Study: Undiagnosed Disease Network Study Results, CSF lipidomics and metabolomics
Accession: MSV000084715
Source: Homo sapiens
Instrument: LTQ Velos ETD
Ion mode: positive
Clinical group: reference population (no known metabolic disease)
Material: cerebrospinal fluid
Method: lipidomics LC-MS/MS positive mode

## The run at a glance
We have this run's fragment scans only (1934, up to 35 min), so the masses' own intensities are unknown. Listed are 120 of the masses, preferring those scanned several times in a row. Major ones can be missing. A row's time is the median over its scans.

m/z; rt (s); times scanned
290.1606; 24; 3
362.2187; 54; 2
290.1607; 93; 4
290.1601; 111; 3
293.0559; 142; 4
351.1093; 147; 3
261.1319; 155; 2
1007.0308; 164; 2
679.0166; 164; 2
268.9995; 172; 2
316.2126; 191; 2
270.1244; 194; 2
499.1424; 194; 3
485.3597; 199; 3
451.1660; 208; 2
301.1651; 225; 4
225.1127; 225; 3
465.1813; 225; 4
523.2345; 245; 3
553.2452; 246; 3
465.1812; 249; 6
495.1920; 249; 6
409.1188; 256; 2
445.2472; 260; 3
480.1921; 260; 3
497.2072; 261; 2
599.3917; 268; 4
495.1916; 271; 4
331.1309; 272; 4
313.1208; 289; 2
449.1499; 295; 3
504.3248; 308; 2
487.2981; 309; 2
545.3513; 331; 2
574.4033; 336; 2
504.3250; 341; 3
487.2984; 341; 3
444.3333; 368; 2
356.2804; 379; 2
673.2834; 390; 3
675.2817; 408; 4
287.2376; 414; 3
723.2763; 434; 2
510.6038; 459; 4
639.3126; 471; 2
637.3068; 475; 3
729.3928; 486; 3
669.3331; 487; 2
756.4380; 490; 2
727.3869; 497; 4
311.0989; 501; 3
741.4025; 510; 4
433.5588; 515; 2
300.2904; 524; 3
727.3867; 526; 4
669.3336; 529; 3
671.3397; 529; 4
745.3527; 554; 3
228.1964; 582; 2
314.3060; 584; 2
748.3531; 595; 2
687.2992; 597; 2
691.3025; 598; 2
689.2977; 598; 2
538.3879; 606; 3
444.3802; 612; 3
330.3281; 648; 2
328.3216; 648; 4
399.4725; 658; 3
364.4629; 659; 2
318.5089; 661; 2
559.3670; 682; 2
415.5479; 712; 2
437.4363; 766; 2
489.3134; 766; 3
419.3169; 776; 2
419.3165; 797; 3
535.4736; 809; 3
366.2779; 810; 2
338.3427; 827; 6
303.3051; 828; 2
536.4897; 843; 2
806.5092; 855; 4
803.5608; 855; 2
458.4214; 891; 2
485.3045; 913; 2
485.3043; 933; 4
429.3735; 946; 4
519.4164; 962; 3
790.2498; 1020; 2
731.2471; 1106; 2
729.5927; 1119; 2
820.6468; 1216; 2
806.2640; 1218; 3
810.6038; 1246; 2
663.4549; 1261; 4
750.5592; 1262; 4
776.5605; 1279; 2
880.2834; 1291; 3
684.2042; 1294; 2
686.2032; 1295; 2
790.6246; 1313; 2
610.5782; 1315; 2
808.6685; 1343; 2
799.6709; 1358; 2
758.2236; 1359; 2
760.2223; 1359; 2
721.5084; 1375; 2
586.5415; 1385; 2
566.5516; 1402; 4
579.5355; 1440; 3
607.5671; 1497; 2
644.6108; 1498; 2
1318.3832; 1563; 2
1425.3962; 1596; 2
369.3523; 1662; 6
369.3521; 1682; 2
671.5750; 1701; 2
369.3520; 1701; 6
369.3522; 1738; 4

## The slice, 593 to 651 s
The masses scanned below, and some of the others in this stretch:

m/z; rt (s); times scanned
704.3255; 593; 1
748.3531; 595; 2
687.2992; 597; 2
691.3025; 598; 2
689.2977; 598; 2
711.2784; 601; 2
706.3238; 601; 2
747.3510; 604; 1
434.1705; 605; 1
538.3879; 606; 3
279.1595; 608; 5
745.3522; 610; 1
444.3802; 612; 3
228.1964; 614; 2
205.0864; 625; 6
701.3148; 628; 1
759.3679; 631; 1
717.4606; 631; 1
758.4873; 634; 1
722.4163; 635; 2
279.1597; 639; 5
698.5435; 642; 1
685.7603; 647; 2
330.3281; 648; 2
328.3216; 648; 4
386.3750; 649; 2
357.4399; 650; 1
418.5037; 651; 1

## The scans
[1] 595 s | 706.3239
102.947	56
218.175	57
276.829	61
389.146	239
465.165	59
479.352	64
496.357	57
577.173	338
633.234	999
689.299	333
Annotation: Tentative formulas, best first: C39H48NO11+, score 0.69. Under C39H48NO11+: assigned product ions: 689.299 C39H45O11+, 633.234 C35H37O11+, 577.173 C31H29O11+, 496.357 C35H46NO+, 218.175 C11H24NO3+. Mass differences fit NH3 to 689.299.

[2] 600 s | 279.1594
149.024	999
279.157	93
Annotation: Likely formula C16H22O4 ([M+H]+, ion C16H23O4+). Likely class: Benzene and substituted derivatives. A better scan would help confirm this.
Possible structures for C16H22O4 [M+H]+ (probability): Dibutyl phthalate, CCCCOC(=O)c1ccccc1C(=O)OCCCC: 0.32 | Diisobutyl phthalate, CC(C)COC(=O)c1ccccc1C(=O)OCC(C)C: 0.05 | Octyl hydrogen phthalate, CCCCCCCCOC(=O)c1ccccc1C(=O)O: 0.04 | other: 0.59
Peaks: 149.024: C8H5O3+ | 279.157: C16H23O4+ (precursor)

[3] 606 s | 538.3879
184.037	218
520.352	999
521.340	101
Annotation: Best ion formula, uncertain: C27H57NO7P+. Likely class: Glycerophospholipids.
Peaks: 184.037: C4H11NO5P+

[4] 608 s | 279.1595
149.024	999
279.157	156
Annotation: Tentatively Dibutyl phthalate, CCCCOC(=O)c1ccccc1C(=O)OCCCC or a related isomer (C16H22O4, [M+H]+). Likely class: Benzene and substituted derivatives.
Peaks: 149.024: C8H5O3+ | 279.157: C16H23O4+ (precursor)

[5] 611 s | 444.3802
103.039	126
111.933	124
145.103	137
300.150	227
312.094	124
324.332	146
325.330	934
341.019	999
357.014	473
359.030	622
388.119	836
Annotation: Reads as siloxane background ion.

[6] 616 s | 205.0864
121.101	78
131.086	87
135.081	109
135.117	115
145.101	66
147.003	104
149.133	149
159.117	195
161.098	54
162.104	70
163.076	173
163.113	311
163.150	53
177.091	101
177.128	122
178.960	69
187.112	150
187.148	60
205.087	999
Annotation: Best ion formula, uncertain: C12H13O3+. A better scan would help confirm this.

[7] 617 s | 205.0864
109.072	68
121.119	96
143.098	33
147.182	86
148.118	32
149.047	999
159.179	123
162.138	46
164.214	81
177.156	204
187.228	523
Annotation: Best ion formula, uncertain: C12H13O3+. A better scan would help confirm this. Some main peaks are unassigned, so the spectrum may be mixed.

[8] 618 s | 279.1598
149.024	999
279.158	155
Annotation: Likely formula C16H22O4 ([M+H]+, ion C16H23O4+). Likely class: Benzene and substituted derivatives. A better scan would help confirm this.
Peaks: 149.024: C8H5O3+ | 279.158: C16H23O4+ (precursor)

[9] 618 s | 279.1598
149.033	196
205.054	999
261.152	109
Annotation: Ion formula C16H23O4+; adduct and structure open. A better scan would help confirm this. Some main peaks are unassigned, so the spectrum may be mixed.

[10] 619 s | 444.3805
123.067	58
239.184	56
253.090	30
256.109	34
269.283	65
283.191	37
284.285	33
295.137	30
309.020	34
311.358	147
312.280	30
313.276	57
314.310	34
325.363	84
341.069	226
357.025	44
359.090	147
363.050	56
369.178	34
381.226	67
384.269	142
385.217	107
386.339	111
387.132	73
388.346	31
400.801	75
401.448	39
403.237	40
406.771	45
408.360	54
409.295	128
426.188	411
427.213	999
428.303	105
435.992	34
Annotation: Reads as siloxane background ion. A better scan would help confirm this.

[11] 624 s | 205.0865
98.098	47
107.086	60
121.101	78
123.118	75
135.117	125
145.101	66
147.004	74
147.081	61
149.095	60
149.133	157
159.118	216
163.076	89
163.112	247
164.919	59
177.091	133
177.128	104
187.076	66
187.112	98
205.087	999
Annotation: Best ion formula, uncertain: C12H13O3+. A better scan would help confirm this.

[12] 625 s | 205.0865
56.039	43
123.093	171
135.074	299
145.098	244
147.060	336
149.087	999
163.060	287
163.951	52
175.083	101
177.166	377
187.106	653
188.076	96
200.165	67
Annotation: Best ion formula, uncertain: C12H13O3+. A better scan would help confirm this. Some main peaks are unassigned, so the spectrum may be mixed.

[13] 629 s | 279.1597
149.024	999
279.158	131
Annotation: Tentatively Dibutyl phthalate, CCCCOC(=O)c1ccccc1C(=O)OCCCC or a related isomer (C16H22O4, [M+H]+).
Peaks: 149.024: C8H5O3+ | 279.158: C16H23O4+ (precursor)

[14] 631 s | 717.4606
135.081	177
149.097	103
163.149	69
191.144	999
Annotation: Likely Antioxidant TH-1790, Cc1cc(C(C)(C)C)c(O)c(C)c1Cn1c(=O)n(Cc2c(C)cc(C(C)(C)C)c(O)c2C)c(=O)n(Cc2c(C)cc(C(C)(C)C)c(O)c2C)c1=O (C42H57N3O6, [M+NH4]+).
Possible structures for C42H57N3O6 [M+NH4]+ (probability): Antioxidant TH-1790, Cc1cc(C(C)(C)C)c(O)c(C)c1Cn1c(=O)n(Cc2c(C)cc(C(C)(C)C)c(O)c2C)c(=O)n(Cc2c(C)cc(C(C)(C)C)c(O)c2C)c1=O: 0.82 | other: 0.18
Peaks: 135.081: C9H11O+ | 149.097: C10H13O+ | 163.149: C12H19+ | 191.144: C13H19O+ (piece *Cc1c(C)cc(C(C)(C)C)c(O)c1C)

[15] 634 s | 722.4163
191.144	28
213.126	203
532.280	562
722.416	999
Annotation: Appears at about the same time as scan 14, and together they fit one molecule, C42H57N3O6, as [M+NH4]+ there and [M+Na]+ here. Tentatively Antioxidant TH-1790, Cc1cc(C(C)(C)C)c(O)c(C)c1Cn1c(=O)n(Cc2c(C)cc(C(C)(C)C)c(O)c2C)c(=O)n(Cc2c(C)cc(C(C)(C)C)c(O)c2C)c1=O (C42H57N3O6, [M+Na]+).
Possible structures for C42H57N3O6 [M+Na]+ (probability): Antioxidant TH-1790, Cc1cc(C(C)(C)C)c(O)c(C)c1Cn1c(=O)n(Cc2c(C)cc(C(C)(C)C)c(O)c2C)c(=O)n(Cc2c(C)cc(C(C)(C)C)c(O)c2C)c1=O: 0.57 | CCc1cc(Cn2c(=O)n(Cc3cc(CC)c(O)c(C(C)(C)C)c3)c(=O)n(Cc3cc(CC)c(O)c(C(C)(C)C)c3)c2=O)cc(C(C)(C)C)c1O: 0.04 | CC(C)c1cc(Cn2c(=O)n(Cc3cc(C(C)C)c(O)c(C(C)C)c3)c(=O)n(Cc3cc(C(C)C)c(O)c(C(C)C)c3)c2=O)cc(C(C)C)c1O: 0.04 | other: 0.35
Peaks: 191.144: C13H19O+ | 213.126: C13H18NaO+ | 722.416: C42H57N3NaO6+ (precursor)

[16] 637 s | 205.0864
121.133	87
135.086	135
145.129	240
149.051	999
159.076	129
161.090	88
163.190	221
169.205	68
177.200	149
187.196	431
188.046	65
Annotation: Best ion formula, uncertain: C12H13O3+. A better scan would help confirm this. Some main peaks are unassigned, so the spectrum may be mixed.

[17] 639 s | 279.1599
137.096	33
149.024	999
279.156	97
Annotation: Tentatively Dibutyl phthalate, CCCCOC(=O)c1ccccc1C(=O)OCCCC or a related isomer (C16H22O4, [M+H]+). Likely class: Benzene and substituted derivatives.
Peaks: 149.024: C8H5O3+ | 279.156: C16H23O4+ (precursor)

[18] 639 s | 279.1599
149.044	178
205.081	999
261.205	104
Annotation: Ion formula C16H23O4+; adduct and structure open. A better scan would help confirm this. Some main peaks are unassigned, so the spectrum may be mixed.

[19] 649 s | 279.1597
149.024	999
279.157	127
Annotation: Tentatively Dibutyl phthalate, CCCCOC(=O)c1ccccc1C(=O)OCCCC or a related isomer (C16H22O4, [M+H]+). Likely class: Benzene and substituted derivatives.
Peaks: 149.024: C8H5O3+ | 279.157: C16H23O4+ (precursor)

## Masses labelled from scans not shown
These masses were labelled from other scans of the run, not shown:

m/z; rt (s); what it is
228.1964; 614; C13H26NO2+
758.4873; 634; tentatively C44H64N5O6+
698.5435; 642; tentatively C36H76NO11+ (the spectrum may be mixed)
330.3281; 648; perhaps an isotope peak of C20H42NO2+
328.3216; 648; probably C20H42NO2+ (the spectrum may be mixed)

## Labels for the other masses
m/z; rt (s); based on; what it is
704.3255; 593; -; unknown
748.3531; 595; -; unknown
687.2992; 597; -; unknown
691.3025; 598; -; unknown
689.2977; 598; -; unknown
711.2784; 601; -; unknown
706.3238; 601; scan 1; unknown
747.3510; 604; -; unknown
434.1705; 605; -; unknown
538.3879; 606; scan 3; tentatively C27H57NO7P+
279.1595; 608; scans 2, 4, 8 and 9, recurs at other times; tentatively Dibutyl phthalate or an isomer, C16H22O4 [M+H]+, usually a lab contaminant (perhaps background, or a peak's tail)
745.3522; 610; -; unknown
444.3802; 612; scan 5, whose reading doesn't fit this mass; unknown
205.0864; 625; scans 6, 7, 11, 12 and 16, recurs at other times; tentatively C12H13O3+ (perhaps background, or a peak's tail)
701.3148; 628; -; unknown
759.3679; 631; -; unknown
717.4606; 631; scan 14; likely Antioxidant TH-1790, C42H57N3O6 [M+NH4]+, usually a lab contaminant
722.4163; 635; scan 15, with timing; probably [M+Na]+ of the molecule that gives 717.4606 (likely Antioxidant TH-1790), usually a lab contaminant
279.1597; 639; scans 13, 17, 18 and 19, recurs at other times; tentatively Dibutyl phthalate or an isomer, C16H22O4 [M+H]+, usually a lab contaminant (perhaps background, or a peak's tail)
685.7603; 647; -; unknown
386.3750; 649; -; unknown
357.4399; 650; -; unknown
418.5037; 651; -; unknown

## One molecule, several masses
- At 631 s, 2 masses probably come from one molecule, likely Antioxidant TH-1790 (C42H57N3O6), usually a lab contaminant: 717.4606 [M+NH4]+ and 722.4163 [M+Na]+.